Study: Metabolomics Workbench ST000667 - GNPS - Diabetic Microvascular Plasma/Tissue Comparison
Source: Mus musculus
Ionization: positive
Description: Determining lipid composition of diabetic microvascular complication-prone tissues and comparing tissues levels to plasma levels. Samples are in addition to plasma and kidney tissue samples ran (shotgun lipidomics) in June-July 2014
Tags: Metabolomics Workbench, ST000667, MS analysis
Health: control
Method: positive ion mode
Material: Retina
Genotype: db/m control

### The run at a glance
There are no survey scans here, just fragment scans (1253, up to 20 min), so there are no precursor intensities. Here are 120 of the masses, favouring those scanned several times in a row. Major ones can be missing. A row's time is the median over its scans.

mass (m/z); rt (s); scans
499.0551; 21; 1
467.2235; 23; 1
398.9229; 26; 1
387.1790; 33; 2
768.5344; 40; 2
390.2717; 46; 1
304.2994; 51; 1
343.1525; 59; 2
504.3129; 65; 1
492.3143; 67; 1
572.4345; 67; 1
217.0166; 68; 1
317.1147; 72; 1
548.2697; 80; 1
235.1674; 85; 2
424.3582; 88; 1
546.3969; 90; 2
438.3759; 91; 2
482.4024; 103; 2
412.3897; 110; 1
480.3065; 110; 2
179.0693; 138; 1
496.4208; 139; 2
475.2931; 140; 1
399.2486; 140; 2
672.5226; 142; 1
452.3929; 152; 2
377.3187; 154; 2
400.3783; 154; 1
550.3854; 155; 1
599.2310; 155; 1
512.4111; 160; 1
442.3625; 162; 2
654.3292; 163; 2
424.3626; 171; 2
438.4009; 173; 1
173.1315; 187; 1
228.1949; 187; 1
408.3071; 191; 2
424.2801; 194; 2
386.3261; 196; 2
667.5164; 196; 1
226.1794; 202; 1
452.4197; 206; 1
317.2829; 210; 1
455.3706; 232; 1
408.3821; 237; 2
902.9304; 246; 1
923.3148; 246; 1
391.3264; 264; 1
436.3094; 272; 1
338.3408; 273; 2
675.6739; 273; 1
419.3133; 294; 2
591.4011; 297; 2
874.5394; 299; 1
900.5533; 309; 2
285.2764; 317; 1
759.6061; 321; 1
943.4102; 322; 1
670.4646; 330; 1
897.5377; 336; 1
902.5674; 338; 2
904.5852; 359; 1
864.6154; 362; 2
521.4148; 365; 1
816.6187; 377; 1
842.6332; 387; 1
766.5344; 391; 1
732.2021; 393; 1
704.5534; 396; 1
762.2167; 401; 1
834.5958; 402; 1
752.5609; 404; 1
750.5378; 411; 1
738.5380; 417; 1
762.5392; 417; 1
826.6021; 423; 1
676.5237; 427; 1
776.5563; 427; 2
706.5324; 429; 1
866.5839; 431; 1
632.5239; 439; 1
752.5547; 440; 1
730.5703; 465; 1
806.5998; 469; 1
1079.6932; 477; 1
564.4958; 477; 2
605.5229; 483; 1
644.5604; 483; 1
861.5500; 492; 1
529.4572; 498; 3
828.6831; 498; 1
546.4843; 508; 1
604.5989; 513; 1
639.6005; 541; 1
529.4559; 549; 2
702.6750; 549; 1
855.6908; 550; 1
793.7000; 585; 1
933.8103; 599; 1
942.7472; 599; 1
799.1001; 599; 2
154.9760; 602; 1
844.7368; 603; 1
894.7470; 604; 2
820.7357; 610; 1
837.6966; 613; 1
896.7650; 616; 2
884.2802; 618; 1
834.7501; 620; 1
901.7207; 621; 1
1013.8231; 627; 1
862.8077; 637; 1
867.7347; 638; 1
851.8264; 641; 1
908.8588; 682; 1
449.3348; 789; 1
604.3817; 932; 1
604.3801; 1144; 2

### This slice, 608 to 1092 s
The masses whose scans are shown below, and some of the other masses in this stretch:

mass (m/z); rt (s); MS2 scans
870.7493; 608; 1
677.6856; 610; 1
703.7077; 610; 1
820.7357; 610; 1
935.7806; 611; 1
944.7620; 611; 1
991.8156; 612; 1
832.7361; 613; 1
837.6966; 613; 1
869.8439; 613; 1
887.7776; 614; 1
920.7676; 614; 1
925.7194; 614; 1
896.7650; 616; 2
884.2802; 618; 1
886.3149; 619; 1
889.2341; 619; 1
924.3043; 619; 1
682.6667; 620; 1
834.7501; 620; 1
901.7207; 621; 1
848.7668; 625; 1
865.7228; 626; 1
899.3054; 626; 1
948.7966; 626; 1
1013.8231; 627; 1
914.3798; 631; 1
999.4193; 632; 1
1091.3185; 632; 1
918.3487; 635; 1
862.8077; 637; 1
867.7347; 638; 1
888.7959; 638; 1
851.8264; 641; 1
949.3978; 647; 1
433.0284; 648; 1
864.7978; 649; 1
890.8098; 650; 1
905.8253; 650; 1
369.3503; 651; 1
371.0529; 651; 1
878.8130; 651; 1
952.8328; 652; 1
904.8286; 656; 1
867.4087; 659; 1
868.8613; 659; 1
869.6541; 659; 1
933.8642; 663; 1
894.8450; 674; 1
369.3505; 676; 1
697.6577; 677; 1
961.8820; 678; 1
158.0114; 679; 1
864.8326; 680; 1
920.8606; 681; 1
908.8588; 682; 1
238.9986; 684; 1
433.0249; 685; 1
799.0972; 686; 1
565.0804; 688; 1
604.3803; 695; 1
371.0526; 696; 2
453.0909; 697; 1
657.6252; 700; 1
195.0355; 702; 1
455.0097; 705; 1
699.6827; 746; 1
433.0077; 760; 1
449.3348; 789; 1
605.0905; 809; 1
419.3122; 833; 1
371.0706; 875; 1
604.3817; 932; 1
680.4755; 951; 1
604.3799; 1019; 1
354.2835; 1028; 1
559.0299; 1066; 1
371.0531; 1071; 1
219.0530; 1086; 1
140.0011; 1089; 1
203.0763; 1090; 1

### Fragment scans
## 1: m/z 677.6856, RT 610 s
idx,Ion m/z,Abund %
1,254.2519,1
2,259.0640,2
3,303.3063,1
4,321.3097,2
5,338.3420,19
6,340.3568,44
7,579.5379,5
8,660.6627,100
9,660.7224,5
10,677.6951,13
Losses from the precursor: NH3 to 660.6627. Tentative formulas, best first: C44H89N2O2+ 0.81. Assuming C44H89N2O2+: fragment formulas: 660.6627 C44H86NO2+, 340.3568 C22H46NO+, 338.3420 C22H44NO+.

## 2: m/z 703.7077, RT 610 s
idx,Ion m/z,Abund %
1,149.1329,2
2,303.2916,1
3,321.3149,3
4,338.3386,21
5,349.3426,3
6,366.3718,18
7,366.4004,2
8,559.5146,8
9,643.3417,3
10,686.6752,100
Tentative formulas, best first: C51H91+ 0.21.

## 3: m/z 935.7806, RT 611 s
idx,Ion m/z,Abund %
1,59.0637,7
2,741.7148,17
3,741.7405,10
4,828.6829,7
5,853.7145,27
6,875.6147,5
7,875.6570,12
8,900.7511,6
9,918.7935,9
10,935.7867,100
Ion formula probably C59H103N2O6+. Another ion of the same compound would help confirm this.

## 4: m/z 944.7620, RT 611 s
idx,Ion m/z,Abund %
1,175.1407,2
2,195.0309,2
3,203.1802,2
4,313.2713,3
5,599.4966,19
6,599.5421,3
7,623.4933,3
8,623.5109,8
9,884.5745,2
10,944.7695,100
Composition C61H102NO6+; not identified further. This scan alone may not settle the call.

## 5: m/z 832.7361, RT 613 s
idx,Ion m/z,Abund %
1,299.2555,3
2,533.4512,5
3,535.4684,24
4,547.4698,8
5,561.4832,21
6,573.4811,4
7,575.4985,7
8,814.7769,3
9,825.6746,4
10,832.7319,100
Level 3: TG 49:3 | C52H94O6 | [M+NH4]+. Only the total of carbons and double bonds is known.
Peaks:
832.7319 precursor
547.4698 C35H63O4+
535.4684 C34H63O4+

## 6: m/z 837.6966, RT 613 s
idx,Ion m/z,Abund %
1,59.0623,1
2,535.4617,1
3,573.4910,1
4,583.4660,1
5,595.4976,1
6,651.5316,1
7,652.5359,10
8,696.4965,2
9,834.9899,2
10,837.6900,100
Elutes with scan 5, and the two masses fit one molecule, C52H94O6, as [M+NH4]+ there and [M+Na]+ here. So this ion is probably C52H94NaO6+.
Peaks:
837.6900 precursor
652.5359 C41H73NaO4+•
651.5316 C41H72NaO4+ (C11H22O2 lost)
583.4660 C36H64NaO4+
573.4910 C37H65O4+

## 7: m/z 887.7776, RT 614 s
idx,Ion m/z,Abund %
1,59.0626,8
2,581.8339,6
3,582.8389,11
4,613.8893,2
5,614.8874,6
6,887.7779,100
Composition C55H103N2O6+; not identified further. Another ion of the same compound would help confirm this.

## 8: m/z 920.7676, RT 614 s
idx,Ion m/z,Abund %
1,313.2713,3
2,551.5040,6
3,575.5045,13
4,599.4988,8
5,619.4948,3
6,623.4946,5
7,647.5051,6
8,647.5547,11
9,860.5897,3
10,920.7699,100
Composition C59H102NO6+; not identified further. Likely class: Glycerolipids.
Peaks:
920.7699 precursor
647.5051 C43H67O4+
623.4946 C40H65NO4+•
619.4948 C38H67O6+
575.5045 C37H67O4+
551.5040 C35H67O4+

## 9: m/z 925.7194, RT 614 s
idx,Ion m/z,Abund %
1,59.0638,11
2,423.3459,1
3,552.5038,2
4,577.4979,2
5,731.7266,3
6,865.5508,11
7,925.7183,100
Composition C59H98NaO6+; not identified further. Another ion of the same compound would help confirm this.

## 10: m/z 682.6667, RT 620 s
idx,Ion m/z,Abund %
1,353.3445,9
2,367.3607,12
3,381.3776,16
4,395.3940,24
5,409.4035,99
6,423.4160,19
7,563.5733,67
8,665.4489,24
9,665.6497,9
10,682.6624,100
Tentative formulas, best first: C43H88NO4+ 0.27.

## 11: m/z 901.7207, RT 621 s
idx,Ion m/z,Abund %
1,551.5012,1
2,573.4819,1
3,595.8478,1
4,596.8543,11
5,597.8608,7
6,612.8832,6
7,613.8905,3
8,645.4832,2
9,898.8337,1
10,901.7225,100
Composition C57H98NaO6+; not identified further. Another ion of the same compound would help confirm this.

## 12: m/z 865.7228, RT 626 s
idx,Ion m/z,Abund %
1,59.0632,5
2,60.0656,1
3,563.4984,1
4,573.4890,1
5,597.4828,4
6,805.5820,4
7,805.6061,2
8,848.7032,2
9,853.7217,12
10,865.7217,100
Ion formula probably C54H98NaO6+.
Peaks:
865.7217 precursor
597.4828 C37H66NaO4+
573.4890 C37H65O4+
563.4984 C34H68NaO4+

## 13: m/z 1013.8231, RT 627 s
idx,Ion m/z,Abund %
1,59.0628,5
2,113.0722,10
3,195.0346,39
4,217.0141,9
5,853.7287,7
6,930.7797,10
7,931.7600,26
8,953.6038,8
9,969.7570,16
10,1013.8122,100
Ion formula probably C65H109N2O6+. Another ion of the same compound would help confirm this.

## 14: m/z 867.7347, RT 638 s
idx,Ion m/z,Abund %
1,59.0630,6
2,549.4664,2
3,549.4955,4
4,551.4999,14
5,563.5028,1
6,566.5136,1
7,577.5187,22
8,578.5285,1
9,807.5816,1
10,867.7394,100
Ion formula probably C54H100NaO6+.
Peaks:
867.7394 precursor
549.4664 C36H62NaO2+

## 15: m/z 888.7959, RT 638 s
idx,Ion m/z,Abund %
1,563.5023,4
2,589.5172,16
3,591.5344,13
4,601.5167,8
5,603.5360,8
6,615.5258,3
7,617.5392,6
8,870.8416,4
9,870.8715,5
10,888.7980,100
Composition C56H106NO6+; not identified further. Likely class: Glycerolipids.
Peaks:
888.7980 precursor
617.5392 C39H71NO4+•
615.5258 C39H69NO4+•
603.5360 C39H71O4+
601.5167 C39H69O4+
591.5344 C38H71O4+
589.5172 C38H69O4+
563.5023 C36H67O4+

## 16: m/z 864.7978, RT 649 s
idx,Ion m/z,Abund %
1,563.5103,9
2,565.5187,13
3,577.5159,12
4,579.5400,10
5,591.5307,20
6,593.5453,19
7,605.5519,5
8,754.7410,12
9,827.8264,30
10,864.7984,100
Composition C54H106NO6+; not identified further. Likely class: Glycerolipids.
Peaks:
864.7984 precursor
754.7410 C51H96NO2+
605.5519 C39H73O4+
591.5307 C38H71O4+
577.5159 C37H69O4+
565.5187 C36H69O4+

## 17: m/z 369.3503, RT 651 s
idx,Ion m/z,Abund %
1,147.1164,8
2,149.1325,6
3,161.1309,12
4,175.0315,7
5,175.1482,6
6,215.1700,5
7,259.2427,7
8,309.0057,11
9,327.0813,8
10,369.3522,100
Composition C27H45+; not identified further.

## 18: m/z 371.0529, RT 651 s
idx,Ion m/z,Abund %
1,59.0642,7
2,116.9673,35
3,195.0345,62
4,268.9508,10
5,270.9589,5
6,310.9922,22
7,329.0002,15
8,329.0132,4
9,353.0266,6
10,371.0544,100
Reads as metal adduct ion.

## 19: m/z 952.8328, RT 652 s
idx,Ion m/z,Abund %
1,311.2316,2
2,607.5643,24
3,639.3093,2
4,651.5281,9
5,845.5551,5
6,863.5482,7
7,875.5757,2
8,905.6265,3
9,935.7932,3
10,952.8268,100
C61H110NO6+; most likely C61H106O6 as [M+NH4]+. No structure assigned.

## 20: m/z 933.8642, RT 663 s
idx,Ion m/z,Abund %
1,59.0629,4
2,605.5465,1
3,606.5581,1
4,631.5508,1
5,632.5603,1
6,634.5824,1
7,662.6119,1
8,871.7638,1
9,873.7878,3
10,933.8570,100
Ion formula probably C59H114NO6+. The selected precursor is its M+1 isotope peak.

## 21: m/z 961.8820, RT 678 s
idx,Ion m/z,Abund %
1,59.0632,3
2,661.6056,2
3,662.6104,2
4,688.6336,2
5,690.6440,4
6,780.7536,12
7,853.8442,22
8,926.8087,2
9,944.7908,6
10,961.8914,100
Ion formula probably C60H117N2O6+. Another ion of the same compound would help confirm this.
Peaks:
961.8914 precursor
853.8442 C57H109N2O2+ (C3H8O4 lost)
662.6104 C42H80NO4+
661.6056 C38H81N2O6+

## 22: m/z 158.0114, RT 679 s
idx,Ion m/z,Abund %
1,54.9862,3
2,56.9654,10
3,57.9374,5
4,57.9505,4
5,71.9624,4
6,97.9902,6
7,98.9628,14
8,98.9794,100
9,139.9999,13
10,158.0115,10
Reads as inorganic or metal-containing ion.

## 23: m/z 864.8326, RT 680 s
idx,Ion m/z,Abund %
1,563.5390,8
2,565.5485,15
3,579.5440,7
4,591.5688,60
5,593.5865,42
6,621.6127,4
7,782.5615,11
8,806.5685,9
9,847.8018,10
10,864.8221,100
Ion formula probably C55H110NO5+.
Peaks:
593.5865 C39H77O3+
591.5688 C39H75O3+
563.5390 C37H71O3+

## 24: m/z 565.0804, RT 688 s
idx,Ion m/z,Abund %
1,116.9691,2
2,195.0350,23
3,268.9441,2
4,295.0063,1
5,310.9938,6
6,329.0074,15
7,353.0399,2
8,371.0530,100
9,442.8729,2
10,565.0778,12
Tentative formulas, best first: C16H27N2O16P2+ 0.18.

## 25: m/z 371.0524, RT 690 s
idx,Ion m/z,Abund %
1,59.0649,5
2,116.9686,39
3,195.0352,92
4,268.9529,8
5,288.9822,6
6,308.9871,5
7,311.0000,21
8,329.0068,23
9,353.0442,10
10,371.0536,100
Reads as metal adduct ion.

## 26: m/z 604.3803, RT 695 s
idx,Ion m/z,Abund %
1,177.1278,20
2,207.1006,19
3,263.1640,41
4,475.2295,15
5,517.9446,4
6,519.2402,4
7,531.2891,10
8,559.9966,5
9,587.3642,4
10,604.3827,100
[M+NH4]+ of C34H50O8; best candidate, uncertain: Cc1cc(CCC(=O)OCCOCCOCCOC(=O)CCc2cc(C)c(O)c(C(C)(C)C)c2)cc(C(C)(C)C)c1O. Likely class: Benzene and substituted derivatives. This scan alone may not settle the call.
Chance of each structure for C34H50O8 [M+NH4]+:
Cc1cc(CCC(=O)OCCOCCOCCOC(=O)CCc2cc(C)c(O)c(C(C)(C)C)c2)cc(C(C)(C)C)c1O: 0.53
CCCCc1cc(CCC(=O)OCCOCCOCCOC(=O)CCc2cc(C)c(O)c(CCCC)c2)cc(C)c1O: 0.04
other: 0.43
Peaks:
604.3827 precursor
475.2295 C26H35O8+ (C8H19N lost)
263.1640 C16H23O3+
207.1006 C12H15O3+
177.1278 C12H17O+

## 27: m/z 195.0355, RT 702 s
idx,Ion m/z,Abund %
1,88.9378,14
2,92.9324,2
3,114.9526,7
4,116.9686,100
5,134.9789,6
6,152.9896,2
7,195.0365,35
Reads as inorganic or metal-containing ion.

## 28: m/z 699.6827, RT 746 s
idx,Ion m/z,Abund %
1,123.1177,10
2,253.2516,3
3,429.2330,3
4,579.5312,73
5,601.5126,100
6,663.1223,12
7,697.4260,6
Reads as inorganic or metal-containing ion.

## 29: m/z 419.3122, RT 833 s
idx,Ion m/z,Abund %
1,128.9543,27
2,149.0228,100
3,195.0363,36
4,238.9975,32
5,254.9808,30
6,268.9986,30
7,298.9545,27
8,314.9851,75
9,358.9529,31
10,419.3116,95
Not annotated.

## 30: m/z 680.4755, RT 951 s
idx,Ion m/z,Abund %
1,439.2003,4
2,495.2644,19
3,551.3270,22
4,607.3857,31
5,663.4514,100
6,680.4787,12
Likely Tris(2,4-di-tert-butylphenyl)phosphate, CC(C)(C)c1ccc(OP(=O)(Oc2ccc(C(C)(C)C)cc2C(C)(C)C)Oc2ccc(C(C)(C)C)cc2C(C)(C)C)c(C(C)(C)C)c1 or a close isomer (C42H63O4P, [M+NH4]+). Likely class: Organic phosphoric acids and derivatives.
Chance of each structure for C42H63O4P [M+NH4]+:
Tris(2,4-di-tert-butylphenyl)phosphate, CC(C)(C)c1ccc(OP(=O)(Oc2ccc(C(C)(C)C)cc2C(C)(C)C)Oc2ccc(C(C)(C)C)cc2C(C)(C)C)c(C(C)(C)C)c1: 0.36
tris(3,5-ditert-butylphenyl) phosphate, CC(C)(C)c1cc(OP(=O)(Oc2cc(C(C)(C)C)cc(C(C)(C)C)c2)Oc2cc(C(C)(C)C)cc(C(C)(C)C)c2)cc(C(C)(C)C)c1: 0.04
other: 0.60
Peaks:
680.4787 precursor
663.4514 C42H64O4P+ (NH3 lost)
551.3270 C34H48O4P+ (C8H19N lost)
495.2644 C30H40O4P+ (C12H27N lost)
439.2003 C26H32O4P+

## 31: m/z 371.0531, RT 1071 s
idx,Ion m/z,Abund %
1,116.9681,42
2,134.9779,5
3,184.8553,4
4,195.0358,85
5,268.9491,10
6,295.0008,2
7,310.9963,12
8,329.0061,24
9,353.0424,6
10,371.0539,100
Reads as metal adduct ion.

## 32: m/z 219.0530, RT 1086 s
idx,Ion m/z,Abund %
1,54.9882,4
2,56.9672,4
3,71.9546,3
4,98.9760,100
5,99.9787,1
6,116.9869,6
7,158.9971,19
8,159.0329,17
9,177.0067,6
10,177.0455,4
Reads as metal adduct ion.

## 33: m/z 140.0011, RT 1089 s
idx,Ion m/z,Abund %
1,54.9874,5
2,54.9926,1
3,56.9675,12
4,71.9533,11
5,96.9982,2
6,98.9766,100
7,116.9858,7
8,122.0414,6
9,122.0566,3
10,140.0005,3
Reads as inorganic or metal-containing ion.

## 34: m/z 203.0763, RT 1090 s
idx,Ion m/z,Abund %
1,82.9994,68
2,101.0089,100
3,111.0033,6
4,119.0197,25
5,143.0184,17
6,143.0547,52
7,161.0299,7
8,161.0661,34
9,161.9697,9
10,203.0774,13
Losses from the precursor: C2H2O to 161.0661, C2H4O2 to 143.0547.

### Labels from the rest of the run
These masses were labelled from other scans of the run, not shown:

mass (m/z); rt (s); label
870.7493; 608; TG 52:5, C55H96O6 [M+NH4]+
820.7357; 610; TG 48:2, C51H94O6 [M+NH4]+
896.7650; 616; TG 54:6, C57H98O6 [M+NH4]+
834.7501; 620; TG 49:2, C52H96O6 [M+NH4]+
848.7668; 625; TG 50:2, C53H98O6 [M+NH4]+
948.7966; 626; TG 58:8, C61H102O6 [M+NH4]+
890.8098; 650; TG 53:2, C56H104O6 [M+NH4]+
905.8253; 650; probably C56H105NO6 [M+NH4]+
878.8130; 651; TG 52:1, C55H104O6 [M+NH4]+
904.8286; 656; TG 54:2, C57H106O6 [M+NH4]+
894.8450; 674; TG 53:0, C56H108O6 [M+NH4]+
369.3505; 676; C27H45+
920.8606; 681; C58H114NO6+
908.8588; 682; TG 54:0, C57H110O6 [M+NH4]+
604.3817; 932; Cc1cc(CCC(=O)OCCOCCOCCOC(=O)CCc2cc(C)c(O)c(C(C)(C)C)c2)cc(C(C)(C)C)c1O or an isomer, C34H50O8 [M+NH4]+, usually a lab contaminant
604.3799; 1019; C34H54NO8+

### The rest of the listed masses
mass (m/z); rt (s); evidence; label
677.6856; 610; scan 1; unassigned
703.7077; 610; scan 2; unassigned
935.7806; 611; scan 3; tentatively C59H103N2O6+
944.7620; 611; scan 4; probably C61H102NO6+
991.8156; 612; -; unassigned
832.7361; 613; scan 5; TG 49:3, C52H94O6 [M+NH4]+
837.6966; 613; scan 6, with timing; probably [M+Na]+ of the molecule that gives 832.7361 (TG 49:3)
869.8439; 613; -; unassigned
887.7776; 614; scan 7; probably C55H103N2O6+
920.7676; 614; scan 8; C59H102NO6+
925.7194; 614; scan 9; probably C59H98NaO6+
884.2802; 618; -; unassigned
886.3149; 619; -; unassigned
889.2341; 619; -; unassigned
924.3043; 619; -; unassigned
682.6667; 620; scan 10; unassigned
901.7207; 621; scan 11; probably C57H98NaO6+
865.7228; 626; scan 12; tentatively C54H98NaO6+
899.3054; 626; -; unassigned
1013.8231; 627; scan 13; tentatively C65H109N2O6+
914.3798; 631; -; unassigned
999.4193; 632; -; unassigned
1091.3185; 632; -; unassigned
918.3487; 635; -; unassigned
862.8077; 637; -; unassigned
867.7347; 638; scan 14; tentatively C54H100NaO6+
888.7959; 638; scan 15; C56H106NO6+
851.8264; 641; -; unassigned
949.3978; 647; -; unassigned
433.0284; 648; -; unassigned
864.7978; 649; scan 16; C54H106NO6+
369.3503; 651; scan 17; probably C27H45+
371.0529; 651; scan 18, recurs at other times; probably a metal adduct ion (perhaps background, or a peak's tail)
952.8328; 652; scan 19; probably C61H106O6 [M+NH4]+
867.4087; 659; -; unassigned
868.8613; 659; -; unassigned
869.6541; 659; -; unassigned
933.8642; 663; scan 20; perhaps an isotope peak of C59H114NO6+
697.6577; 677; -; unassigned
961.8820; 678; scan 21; tentatively C60H117N2O6+
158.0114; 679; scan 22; probably an inorganic or metal-containing ion
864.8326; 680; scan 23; tentatively C55H110NO5+
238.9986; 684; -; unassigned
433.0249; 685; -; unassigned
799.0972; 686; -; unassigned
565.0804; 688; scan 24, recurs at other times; unassigned (perhaps background, or a peak's tail)
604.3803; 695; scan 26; tentatively Cc1cc(CCC(=O)OCCOCCOCCOC(=O)CCc2cc(C)c(O)c(C(C)(C)C)c2)cc(C(C)(C)C)c1O, C34H50O8 [M+NH4]+, usually a lab contaminant
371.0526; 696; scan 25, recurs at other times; probably a metal adduct ion (perhaps background, or a peak's tail)
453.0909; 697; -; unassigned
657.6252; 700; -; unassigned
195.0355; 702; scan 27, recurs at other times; probably an inorganic or metal-containing ion (perhaps background, or a peak's tail)
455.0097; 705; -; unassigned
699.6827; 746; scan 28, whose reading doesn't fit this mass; unassigned
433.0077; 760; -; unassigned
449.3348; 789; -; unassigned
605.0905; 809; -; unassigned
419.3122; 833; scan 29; unassigned
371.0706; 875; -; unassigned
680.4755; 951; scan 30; likely Tris(2,4-di-tert-butylphenyl)phosphate or an isomer, C42H63O4P [M+NH4]+, usually a lab contaminant
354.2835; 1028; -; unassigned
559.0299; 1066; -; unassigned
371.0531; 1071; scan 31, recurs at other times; probably a metal adduct ion (perhaps background, or a peak's tail)
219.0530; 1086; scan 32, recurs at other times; probably a metal adduct ion (perhaps background, or a peak's tail)
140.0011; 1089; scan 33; probably an inorganic or metal-containing ion
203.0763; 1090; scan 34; unassigned

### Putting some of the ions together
- At 613 s, 2 masses probably come from one molecule, TG 49:3 (C52H94O6): 832.7361 [M+NH4]+ and 837.6966 [M+Na]+.